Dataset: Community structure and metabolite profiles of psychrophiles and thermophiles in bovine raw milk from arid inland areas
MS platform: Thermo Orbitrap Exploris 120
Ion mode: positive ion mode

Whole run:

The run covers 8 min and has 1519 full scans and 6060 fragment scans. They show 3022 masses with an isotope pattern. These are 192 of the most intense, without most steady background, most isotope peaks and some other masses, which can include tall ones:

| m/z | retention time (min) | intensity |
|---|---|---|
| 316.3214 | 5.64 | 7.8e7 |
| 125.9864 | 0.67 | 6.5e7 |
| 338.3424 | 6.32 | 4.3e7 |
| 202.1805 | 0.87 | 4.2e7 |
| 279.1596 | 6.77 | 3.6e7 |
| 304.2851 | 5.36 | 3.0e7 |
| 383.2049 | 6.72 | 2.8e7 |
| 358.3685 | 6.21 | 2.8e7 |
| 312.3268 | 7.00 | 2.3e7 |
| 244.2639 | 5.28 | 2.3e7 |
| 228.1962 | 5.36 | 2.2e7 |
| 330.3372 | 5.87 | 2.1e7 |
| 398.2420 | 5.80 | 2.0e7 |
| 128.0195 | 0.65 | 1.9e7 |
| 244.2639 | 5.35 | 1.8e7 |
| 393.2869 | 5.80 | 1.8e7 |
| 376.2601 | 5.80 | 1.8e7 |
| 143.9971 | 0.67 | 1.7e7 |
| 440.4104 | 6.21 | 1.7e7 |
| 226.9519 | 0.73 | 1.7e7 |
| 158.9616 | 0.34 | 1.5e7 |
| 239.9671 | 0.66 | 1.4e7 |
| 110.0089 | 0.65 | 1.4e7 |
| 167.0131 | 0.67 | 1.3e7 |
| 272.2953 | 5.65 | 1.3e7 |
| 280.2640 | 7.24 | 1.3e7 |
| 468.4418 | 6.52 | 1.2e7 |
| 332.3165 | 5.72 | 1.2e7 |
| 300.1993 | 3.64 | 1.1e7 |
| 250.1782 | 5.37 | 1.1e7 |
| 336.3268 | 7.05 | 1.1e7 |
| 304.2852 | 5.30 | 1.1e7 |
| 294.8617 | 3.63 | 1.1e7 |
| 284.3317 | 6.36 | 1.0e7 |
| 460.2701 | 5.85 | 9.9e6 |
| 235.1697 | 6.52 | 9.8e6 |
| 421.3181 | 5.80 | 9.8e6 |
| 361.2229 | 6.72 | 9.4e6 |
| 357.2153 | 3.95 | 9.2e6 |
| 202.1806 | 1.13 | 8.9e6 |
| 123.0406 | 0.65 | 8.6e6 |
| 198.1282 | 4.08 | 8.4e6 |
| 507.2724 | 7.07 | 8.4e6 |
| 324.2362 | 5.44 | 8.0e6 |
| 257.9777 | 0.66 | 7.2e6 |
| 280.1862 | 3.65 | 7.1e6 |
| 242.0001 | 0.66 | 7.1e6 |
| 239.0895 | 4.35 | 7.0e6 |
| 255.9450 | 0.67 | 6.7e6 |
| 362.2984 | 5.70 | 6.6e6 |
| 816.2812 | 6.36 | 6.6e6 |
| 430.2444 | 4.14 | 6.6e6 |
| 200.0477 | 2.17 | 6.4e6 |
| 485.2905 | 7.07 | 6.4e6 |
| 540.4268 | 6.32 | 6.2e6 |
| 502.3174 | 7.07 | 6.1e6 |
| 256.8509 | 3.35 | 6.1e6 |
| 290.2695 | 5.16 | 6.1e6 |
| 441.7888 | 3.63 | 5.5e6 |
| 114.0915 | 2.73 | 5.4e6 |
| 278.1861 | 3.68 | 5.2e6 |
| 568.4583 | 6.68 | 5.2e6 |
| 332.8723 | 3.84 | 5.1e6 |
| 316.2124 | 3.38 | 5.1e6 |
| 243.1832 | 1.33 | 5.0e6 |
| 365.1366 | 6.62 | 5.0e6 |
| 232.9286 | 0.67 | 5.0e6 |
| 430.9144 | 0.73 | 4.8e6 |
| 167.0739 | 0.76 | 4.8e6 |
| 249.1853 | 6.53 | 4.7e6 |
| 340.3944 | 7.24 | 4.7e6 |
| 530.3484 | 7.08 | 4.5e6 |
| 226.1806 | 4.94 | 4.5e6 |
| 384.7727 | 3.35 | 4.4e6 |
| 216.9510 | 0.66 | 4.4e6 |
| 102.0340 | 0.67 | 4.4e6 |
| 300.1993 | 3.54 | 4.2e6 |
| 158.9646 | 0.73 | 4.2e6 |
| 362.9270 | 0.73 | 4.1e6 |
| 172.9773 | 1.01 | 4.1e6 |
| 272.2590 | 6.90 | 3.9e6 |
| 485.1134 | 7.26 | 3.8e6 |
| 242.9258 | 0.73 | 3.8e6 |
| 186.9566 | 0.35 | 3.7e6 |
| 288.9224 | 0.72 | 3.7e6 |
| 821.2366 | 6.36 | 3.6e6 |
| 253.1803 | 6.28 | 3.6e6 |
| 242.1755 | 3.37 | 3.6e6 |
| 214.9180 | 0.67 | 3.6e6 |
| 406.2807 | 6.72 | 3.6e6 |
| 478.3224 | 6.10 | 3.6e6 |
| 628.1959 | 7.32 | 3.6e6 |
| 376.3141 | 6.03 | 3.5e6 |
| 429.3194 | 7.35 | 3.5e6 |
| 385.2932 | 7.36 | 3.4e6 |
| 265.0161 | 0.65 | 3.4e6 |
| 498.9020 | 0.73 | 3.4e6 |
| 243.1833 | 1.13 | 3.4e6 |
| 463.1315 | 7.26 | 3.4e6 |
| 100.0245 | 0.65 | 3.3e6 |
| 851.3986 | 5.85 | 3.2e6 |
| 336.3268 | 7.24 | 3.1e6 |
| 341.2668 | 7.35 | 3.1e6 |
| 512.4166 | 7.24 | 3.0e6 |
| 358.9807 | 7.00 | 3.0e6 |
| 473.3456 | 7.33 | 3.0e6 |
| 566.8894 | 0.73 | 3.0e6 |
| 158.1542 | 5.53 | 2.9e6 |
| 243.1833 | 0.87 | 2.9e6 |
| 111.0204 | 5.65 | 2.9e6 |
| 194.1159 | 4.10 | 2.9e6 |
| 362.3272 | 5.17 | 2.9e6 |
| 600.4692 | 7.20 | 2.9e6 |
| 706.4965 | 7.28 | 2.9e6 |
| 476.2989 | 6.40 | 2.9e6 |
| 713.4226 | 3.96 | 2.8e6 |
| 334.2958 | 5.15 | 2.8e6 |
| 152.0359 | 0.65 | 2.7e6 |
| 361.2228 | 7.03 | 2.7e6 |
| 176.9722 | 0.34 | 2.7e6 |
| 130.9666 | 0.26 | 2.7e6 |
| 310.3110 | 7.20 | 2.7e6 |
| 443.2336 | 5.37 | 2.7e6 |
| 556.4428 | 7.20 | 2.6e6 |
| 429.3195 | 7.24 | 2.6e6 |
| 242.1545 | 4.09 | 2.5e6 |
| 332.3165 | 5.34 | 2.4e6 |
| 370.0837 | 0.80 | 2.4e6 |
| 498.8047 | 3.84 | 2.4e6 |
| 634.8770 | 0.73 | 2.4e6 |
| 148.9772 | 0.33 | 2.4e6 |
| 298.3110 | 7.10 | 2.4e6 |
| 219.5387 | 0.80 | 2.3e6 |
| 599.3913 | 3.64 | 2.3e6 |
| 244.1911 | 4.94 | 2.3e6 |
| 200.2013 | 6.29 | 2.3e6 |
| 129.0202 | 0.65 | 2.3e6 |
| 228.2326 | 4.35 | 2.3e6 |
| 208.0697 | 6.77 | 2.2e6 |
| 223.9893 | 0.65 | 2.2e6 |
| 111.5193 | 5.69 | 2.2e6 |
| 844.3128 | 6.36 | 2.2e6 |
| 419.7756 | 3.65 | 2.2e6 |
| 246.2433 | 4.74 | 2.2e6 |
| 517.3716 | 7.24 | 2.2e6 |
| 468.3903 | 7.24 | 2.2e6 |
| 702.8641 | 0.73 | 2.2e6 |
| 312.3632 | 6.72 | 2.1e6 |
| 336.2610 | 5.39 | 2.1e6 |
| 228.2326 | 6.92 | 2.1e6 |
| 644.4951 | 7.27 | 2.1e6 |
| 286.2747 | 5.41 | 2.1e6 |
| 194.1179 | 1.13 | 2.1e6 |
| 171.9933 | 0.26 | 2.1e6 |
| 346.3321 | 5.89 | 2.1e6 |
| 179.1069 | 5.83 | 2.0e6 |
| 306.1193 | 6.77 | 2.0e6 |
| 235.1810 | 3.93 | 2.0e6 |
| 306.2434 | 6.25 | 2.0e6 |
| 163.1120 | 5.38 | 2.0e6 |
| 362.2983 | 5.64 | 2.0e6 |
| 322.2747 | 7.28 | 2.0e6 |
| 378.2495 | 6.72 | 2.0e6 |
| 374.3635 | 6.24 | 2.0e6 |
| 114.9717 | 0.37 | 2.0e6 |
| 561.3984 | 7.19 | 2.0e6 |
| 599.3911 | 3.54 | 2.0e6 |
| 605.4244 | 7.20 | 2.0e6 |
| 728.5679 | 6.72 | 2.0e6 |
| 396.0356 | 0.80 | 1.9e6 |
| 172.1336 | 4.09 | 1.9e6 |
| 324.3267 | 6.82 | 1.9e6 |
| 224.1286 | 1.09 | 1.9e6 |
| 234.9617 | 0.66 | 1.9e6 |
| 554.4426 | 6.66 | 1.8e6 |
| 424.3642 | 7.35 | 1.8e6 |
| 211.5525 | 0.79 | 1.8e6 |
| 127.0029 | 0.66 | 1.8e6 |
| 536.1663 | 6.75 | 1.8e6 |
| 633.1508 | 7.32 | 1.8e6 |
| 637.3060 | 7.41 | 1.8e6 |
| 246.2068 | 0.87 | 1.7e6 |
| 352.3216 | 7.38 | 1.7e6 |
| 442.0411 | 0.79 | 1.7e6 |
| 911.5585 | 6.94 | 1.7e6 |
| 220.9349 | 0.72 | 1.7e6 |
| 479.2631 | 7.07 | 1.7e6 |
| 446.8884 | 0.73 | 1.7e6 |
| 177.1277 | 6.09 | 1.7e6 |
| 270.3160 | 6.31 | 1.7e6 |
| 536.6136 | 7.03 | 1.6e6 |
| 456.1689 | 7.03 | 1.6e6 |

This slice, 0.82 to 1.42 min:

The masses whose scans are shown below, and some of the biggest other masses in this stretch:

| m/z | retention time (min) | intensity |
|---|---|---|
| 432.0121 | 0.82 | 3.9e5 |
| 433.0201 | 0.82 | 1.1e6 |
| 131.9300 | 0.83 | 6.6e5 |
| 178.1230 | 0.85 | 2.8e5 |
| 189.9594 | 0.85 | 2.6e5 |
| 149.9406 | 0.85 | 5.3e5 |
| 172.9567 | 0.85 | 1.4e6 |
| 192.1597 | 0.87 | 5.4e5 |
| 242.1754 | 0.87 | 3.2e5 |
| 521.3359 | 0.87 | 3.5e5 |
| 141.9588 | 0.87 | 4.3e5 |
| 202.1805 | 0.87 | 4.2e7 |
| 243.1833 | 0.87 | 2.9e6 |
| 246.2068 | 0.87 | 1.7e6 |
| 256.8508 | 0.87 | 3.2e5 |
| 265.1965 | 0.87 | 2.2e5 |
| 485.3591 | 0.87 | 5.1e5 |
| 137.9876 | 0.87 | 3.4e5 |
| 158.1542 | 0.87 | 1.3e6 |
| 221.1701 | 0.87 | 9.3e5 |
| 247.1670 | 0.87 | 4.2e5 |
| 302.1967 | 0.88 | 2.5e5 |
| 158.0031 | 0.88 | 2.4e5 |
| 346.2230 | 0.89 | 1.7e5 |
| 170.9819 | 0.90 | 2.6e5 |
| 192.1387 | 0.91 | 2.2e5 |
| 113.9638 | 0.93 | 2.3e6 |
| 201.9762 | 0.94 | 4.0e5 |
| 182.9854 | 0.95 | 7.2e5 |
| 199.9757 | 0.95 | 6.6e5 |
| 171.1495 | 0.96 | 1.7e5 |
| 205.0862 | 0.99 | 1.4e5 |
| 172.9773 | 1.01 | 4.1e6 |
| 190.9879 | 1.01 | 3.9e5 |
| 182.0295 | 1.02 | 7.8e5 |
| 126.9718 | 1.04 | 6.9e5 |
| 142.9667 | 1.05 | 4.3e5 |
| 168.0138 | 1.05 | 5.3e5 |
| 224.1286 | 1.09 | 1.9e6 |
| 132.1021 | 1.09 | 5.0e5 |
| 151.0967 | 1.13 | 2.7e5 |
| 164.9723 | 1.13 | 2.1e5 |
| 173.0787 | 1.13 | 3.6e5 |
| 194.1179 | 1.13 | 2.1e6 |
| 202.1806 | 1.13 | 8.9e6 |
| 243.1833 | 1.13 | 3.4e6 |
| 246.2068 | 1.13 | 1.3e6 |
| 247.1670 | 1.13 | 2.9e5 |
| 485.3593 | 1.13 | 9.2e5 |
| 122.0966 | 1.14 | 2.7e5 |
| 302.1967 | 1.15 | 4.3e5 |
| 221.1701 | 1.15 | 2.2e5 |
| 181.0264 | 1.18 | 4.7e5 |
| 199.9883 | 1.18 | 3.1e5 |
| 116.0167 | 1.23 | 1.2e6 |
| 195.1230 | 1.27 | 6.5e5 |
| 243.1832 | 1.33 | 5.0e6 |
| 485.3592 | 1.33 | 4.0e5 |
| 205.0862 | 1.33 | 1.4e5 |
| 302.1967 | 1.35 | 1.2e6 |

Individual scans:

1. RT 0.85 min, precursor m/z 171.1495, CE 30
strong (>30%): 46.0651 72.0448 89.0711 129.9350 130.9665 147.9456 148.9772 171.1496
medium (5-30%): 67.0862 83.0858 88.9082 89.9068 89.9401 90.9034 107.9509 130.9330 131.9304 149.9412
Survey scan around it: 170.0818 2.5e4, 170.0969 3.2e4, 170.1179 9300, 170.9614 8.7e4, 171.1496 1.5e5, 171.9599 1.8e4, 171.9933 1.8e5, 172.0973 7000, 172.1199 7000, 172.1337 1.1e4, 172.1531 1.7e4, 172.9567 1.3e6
The ion is C9H19N2O+. A better scan would help confirm this. Much of the strong signal is not assigned to this ion.

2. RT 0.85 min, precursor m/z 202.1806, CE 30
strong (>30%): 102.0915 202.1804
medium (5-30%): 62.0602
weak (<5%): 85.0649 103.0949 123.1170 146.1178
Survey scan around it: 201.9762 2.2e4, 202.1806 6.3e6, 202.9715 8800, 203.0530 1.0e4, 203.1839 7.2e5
Level 2: 4-Hydroxy-1-(2-hydroxyethyl)-2,2,6,6-tetramethylpiperidine | C11H23NO2 | [M+H]+ | CC1(C)CC(O)CC(C)(C)N1CCO.
Peaks: 62.0602 C2H8NO+ | 85.0649 C5H9O+ | 102.0915 C5H12NO+ | 123.1170 C9H15+ | 146.1178 C7H16NO2+ (C4H8 lost) | 202.1804 precursor

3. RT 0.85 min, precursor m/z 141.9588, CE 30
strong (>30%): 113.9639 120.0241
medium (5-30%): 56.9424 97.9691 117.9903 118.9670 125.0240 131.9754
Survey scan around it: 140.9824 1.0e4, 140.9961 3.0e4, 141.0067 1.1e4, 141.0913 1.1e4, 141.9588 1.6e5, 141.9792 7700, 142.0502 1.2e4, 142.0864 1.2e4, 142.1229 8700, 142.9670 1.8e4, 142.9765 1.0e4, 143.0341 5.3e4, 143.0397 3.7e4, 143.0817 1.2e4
Likely inorganic or metal-containing ion.

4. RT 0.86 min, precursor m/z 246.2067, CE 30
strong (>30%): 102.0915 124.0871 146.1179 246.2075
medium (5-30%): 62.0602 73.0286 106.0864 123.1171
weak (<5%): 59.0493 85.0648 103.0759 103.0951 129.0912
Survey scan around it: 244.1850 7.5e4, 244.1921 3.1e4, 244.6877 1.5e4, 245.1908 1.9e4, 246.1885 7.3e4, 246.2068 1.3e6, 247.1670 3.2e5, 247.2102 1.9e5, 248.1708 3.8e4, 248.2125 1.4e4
Likely formula C13H27NO3 ([M+H]+, ion C13H28NO3+).
Peaks: 62.0602 C2H8NO+ | 73.0286 C3H5O2+ | 85.0648 C5H9O+ | 102.0915 C5H12NO+ | 103.0759 C5H11O2+ | 106.0864 C4H12NO2+ | 123.1171 C9H15+ | 129.0912 C7H13O2+ | 146.1179 C7H16NO2+ | 246.2075 precursor
Possible structures for C13H27NO3 [M+H]+ (probability): CC1(C)CC(O)CC(C)(C)N1CCOCCO (in silico), p=0.18 | CC1(C)CC(OCCO)CC(C)(C)N1CCO, p=0.05 | CC(C)(O)CON1C(C)(C)CC(O)CC1(C)C, p=0.03 | not listed, p=0.74

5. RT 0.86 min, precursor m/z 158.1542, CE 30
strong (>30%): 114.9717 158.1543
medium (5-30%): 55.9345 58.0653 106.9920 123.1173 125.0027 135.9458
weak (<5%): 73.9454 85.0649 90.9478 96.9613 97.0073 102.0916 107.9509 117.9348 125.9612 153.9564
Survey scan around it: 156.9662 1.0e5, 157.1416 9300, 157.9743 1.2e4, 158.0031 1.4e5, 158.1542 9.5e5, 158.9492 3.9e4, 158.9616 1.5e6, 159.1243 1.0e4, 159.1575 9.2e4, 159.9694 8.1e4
Likely formula C9H19NO ([M+H]+, ion C9H20NO+).

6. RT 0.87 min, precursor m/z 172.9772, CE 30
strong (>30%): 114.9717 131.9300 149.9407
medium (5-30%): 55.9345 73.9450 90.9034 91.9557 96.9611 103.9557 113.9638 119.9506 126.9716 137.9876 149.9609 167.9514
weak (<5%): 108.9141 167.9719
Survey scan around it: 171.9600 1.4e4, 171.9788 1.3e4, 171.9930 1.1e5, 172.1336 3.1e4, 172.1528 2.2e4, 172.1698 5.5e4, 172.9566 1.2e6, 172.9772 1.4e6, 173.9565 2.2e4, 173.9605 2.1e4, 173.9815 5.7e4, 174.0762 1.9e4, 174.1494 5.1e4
Likely inorganic or metal-containing ion.

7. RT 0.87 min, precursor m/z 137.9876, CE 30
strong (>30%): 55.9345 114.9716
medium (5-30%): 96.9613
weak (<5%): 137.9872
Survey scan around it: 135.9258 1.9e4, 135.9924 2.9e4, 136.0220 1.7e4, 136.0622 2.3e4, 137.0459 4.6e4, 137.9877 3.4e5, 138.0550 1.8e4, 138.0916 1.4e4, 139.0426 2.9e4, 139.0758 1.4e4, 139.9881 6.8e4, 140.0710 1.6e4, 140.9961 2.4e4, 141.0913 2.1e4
Likely inorganic or metal-containing ion.

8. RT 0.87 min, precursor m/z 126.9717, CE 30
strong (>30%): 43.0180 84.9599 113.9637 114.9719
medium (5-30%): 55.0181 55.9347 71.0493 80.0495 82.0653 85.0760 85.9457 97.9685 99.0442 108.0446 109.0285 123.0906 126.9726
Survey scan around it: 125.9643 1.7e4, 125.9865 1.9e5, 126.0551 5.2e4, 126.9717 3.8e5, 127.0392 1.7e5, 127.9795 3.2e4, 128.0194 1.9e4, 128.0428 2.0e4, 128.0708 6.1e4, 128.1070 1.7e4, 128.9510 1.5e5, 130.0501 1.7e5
Likely inorganic or metal-containing ion.

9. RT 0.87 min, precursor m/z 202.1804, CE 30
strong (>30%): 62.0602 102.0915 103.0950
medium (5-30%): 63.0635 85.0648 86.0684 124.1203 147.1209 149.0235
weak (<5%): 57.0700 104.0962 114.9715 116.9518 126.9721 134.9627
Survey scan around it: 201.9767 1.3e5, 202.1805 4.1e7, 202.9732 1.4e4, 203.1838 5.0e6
[M+H]+ of C11H23NO2; best candidate, uncertain: 4-Hydroxy-1-(2-hydroxyethyl)-2,2,6,6-tetramethylpiperidine, CC1(C)CC(O)CC(C)(C)N1CCO.
Peaks: 57.0700 C4H9+ | 62.0602 C2H8NO+ | 85.0648 C5H9O+ | 102.0915 C5H12NO+
Possible structures for C11H23NO2 [M+H]+ (probability): 4-Hydroxy-1-(2-hydroxyethyl)-2,2,6,6-tetramethylpiperidine, CC1(C)CC(O)CC(C)(C)N1CCO, p=0.52 | 1-(1-hydroxyethyl)-2,2,6,6-tetramethylpiperidin-4-ol, CC(O)N1C(C)(C)CC(O)CC1(C)C, p=0.08 | 1-(methoxymethyl)-2,2,6,6-tetramethylpiperidin-4-ol, COCN1C(C)(C)CC(O)CC1(C)C, p=0.06 | 1-(2-hydroxyethyl)-2,2,5,6-tetramethylpiperidin-4-ol, CC1C(O)CC(C)(C)N(CCO)C1C, p=0.04 | 1-hydroxy-2,2,6-trimethyl-6-propylpiperidin-4-ol, CCCC1(C)CC(O)CC(C)(C)N1O, p=0.03 | not listed, p=0.27

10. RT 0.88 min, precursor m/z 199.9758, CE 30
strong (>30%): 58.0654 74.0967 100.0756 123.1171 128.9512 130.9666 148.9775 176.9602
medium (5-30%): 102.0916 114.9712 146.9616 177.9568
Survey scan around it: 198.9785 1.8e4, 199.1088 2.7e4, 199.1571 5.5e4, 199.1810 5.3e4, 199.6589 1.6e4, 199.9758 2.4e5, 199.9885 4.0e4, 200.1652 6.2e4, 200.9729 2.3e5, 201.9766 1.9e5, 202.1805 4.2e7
Likely inorganic or metal-containing ion.

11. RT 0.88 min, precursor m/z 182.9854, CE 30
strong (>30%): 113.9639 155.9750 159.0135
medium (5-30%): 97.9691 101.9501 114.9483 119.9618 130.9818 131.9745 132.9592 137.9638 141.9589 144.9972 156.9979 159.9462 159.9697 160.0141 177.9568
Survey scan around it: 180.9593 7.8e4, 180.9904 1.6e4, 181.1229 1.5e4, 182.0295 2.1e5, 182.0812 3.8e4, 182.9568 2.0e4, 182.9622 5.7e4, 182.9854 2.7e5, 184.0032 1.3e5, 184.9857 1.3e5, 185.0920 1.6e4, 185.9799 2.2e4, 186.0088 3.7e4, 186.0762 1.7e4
Likely inorganic or metal-containing ion.

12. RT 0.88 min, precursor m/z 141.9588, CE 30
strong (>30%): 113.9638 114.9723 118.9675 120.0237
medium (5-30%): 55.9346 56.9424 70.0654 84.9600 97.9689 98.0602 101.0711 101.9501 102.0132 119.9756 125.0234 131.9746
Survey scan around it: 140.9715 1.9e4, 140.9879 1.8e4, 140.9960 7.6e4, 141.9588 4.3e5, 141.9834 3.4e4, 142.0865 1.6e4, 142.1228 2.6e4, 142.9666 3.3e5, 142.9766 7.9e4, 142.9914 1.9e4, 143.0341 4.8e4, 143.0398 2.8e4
Likely inorganic or metal-containing ion.

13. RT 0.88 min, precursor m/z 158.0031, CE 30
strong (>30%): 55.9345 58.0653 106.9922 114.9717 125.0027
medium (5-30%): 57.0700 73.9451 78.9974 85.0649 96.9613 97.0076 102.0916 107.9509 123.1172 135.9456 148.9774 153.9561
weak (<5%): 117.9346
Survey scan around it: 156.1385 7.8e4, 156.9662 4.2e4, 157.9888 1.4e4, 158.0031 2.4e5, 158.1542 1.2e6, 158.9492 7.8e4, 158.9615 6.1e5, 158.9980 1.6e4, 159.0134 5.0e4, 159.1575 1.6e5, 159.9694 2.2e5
Likely inorganic or metal-containing ion. A better scan would help confirm this. The spectrum may be mixed.

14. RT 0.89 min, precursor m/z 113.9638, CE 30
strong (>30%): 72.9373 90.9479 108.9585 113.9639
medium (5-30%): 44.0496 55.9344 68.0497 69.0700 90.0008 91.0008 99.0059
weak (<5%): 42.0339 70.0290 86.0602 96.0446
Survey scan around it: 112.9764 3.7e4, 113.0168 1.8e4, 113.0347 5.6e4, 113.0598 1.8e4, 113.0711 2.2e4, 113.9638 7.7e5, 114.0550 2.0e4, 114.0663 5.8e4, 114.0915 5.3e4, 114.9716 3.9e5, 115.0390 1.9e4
Reads as iron adduct ion (FeC2H4NO+).

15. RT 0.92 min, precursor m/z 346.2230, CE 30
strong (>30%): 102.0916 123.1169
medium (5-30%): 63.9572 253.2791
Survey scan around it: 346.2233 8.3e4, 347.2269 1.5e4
The ion is C17H32NO6+.
Peaks: 102.0916 C5H12NO+ | 123.1169 C9H15+

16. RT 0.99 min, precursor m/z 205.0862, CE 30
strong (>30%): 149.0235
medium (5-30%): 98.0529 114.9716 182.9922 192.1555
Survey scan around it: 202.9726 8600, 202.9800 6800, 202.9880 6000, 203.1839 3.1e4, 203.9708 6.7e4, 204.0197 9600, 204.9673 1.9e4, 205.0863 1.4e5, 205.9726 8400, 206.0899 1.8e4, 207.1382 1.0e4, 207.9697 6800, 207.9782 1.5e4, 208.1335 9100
The ion is C12H13O3+.
Peaks: 149.0235 C8H5O3+ (C4H8 lost)
Possible structures for C12H14O4 [M+H-H2O]+ (probability): Monobutyl phthalate, CCCCOC(=O)c1ccccc1C(=O)O, p=0.14 | not listed, p=0.86

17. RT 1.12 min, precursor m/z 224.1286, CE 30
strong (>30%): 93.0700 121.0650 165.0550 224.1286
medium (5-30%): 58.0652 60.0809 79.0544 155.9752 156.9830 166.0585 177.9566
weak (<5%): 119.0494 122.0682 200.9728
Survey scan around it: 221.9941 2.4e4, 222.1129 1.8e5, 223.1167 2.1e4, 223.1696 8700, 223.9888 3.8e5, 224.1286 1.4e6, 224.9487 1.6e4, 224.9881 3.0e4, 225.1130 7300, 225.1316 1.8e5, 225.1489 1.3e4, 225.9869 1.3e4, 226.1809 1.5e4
The ion is C12H18NO3+.
Peaks: 58.0652 C3H8N+ | 60.0809 C3H10N+ | 79.0544 C6H7+ | 93.0700 C7H9+ | 119.0494 C8H7O+ | 121.0650 C8H9O+ | 165.0550 C9H9O3+ (C3H9N lost) | 224.1286 precursor

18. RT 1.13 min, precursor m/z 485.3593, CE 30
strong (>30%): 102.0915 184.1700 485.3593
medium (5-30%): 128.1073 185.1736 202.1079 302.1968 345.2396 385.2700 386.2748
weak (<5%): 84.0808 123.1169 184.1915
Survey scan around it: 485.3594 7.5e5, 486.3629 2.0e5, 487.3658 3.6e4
The ion is C26H49N2O6+.
Peaks: 102.0915 C5H12NO+ | 123.1169 C9H15+ | 128.1073 C7H14NO+ | 184.1700 C11H22NO+ | 202.1079 C9H16NO4+ | 302.1968 C15H28NO5+ | 345.2396 C17H33N2O5+ | 385.2700 C20H37N2O5+ | 485.3593 precursor

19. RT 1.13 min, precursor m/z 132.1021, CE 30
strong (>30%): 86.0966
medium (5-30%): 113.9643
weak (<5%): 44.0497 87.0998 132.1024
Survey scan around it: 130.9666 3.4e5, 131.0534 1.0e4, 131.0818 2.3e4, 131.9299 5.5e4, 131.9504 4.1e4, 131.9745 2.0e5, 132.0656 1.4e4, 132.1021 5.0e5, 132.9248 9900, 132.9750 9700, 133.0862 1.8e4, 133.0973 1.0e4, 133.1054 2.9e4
Likely formula C6H13NO2 ([M+H]+, ion C6H14NO2+).
Peaks: 86.0966 C5H12N+ (CH2O2 lost) | 132.1024 precursor
Possible structures for C6H13NO2 [M+H]+ (probability): Leucine, CC(C)CC(N)C(=O)O, p=0.45 | Isoleucine, CCC(C)C(N)C(=O)O, p=0.09 | not listed, p=0.46

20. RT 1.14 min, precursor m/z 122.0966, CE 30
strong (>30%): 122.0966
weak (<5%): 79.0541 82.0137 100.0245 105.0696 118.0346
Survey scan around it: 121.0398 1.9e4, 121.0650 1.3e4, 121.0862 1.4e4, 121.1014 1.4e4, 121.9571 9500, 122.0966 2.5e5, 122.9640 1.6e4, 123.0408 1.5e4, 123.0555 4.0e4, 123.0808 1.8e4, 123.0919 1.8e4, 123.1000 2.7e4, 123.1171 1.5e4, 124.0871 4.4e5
The ion is C8H12N+.

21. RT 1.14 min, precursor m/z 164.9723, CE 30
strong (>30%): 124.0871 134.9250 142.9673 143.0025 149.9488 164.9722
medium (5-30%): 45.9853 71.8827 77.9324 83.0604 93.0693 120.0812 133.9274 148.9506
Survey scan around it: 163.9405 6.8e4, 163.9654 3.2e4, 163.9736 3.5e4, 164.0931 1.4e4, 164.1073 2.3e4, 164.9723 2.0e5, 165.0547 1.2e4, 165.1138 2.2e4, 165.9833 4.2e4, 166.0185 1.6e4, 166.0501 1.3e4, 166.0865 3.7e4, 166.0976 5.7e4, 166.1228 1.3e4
Reads as iron adduct ion (FeC3H6N2ONa+).

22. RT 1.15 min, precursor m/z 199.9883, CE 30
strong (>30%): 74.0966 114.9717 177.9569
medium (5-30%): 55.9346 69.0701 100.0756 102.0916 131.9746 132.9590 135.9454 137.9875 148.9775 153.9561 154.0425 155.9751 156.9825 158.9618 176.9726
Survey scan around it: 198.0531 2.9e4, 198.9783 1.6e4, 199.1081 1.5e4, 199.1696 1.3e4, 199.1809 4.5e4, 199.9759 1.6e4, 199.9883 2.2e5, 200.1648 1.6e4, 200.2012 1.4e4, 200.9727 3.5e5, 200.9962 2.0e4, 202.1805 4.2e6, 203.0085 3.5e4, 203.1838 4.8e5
Likely inorganic or metal-containing ion.

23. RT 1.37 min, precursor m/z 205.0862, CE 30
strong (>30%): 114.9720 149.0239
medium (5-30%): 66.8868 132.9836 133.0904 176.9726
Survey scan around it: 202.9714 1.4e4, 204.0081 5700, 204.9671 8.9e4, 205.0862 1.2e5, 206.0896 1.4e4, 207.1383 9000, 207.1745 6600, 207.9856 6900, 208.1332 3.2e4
The ion is C12H13O3+.
Peaks: 149.0239 C8H5O3+ (C4H8 lost)

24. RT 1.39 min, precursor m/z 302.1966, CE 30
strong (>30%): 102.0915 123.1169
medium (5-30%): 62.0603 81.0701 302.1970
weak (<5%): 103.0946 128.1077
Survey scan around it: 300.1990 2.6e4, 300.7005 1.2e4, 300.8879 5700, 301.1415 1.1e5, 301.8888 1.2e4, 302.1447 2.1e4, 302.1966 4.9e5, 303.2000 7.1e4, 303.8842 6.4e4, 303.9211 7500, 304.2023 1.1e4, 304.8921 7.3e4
The ion is C15H28NO5+.
Peaks: 62.0603 C2H8NO+ | 81.0701 C6H9+ | 102.0915 C5H12NO+ | 123.1169 C9H15+ | 302.1970 precursor

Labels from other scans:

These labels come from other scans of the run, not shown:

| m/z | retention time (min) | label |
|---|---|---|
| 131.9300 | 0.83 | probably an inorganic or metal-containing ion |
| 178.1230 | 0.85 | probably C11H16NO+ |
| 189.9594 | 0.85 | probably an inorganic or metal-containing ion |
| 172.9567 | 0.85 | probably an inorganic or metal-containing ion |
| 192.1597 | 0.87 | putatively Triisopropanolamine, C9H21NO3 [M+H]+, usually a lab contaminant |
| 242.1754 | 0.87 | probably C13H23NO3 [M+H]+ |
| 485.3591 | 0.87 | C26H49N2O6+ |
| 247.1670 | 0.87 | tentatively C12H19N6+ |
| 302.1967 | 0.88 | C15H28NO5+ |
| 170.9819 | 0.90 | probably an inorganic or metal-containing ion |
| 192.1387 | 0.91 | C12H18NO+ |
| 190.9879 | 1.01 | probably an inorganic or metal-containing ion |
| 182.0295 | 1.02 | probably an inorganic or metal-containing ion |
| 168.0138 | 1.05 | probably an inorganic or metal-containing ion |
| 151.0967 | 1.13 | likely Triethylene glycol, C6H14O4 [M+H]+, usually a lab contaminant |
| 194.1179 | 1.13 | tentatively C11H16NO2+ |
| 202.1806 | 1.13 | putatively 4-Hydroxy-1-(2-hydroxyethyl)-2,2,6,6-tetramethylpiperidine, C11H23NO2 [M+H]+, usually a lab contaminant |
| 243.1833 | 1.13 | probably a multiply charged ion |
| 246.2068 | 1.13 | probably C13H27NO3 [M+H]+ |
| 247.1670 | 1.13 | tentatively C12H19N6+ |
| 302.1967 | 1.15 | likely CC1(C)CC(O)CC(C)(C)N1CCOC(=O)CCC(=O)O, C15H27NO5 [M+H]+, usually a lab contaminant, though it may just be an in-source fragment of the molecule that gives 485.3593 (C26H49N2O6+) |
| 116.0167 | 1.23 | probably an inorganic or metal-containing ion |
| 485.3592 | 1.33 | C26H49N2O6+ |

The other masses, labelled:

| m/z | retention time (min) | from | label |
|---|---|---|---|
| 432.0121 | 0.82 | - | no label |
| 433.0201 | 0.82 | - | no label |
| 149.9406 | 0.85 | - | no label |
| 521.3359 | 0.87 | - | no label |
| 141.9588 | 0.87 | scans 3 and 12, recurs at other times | probably an inorganic or metal-containing ion (perhaps background, or a peak's tail) |
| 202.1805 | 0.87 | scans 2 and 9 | putatively 4-Hydroxy-1-(2-hydroxyethyl)-2,2,6,6-tetramethylpiperidine, C11H23NO2 [M+H]+, usually a lab contaminant |
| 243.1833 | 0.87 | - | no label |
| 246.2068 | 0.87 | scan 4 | probably C13H27NO3 [M+H]+ |
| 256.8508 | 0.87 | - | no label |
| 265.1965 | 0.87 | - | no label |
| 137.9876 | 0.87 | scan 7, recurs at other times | probably an inorganic or metal-containing ion (perhaps background, or a peak's tail) |
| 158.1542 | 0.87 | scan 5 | probably C9H19NO [M+H]+ |
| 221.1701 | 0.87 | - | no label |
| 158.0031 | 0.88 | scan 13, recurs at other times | probably an inorganic or metal-containing ion (perhaps background, or a peak's tail) |
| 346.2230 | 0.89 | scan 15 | C17H32NO6+ |
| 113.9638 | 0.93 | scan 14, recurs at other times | probably an iron adduct ion (perhaps background, or a peak's tail) |
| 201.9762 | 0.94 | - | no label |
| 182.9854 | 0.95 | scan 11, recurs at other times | probably an inorganic or metal-containing ion (perhaps background, or a peak's tail) |
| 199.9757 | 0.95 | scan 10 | probably an inorganic or metal-containing ion |
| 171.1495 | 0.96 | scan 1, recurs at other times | probably C9H19N2O+ (the spectrum may be mixed) (perhaps background, or a peak's tail) |
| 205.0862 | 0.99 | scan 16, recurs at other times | C12H13O3+ (perhaps background, or a peak's tail) |
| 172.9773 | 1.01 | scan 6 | probably an inorganic or metal-containing ion |
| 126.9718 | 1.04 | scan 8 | probably an inorganic or metal-containing ion |
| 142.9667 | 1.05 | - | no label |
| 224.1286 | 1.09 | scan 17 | C12H18NO3+ |
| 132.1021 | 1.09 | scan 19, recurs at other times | probably C6H13NO2 [M+H]+ (perhaps background, or a peak's tail) |
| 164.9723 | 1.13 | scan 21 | probably an iron adduct ion |
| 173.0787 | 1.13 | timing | probably [M+Na]+ of the molecule that gives 151.0967 (likely Triethylene glycol), usually a lab contaminant |
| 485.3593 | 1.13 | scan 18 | C26H49N2O6+ |
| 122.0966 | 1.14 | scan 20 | probably C8H12N+ |
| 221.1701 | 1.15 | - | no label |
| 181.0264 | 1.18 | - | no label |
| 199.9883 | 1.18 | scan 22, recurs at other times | probably an inorganic or metal-containing ion (perhaps background, or a peak's tail) |
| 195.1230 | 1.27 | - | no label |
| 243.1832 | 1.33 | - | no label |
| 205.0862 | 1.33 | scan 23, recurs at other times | C12H13O3+ (perhaps background, or a peak's tail) |
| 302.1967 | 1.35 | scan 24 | C15H28NO5+ |

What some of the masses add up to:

- At 1.13 min, 2 masses probably come from one molecule, likely Triethylene glycol (C6H14O4), usually a lab contaminant: 151.0967 [M+H]+ and 173.0787 [M+Na]+.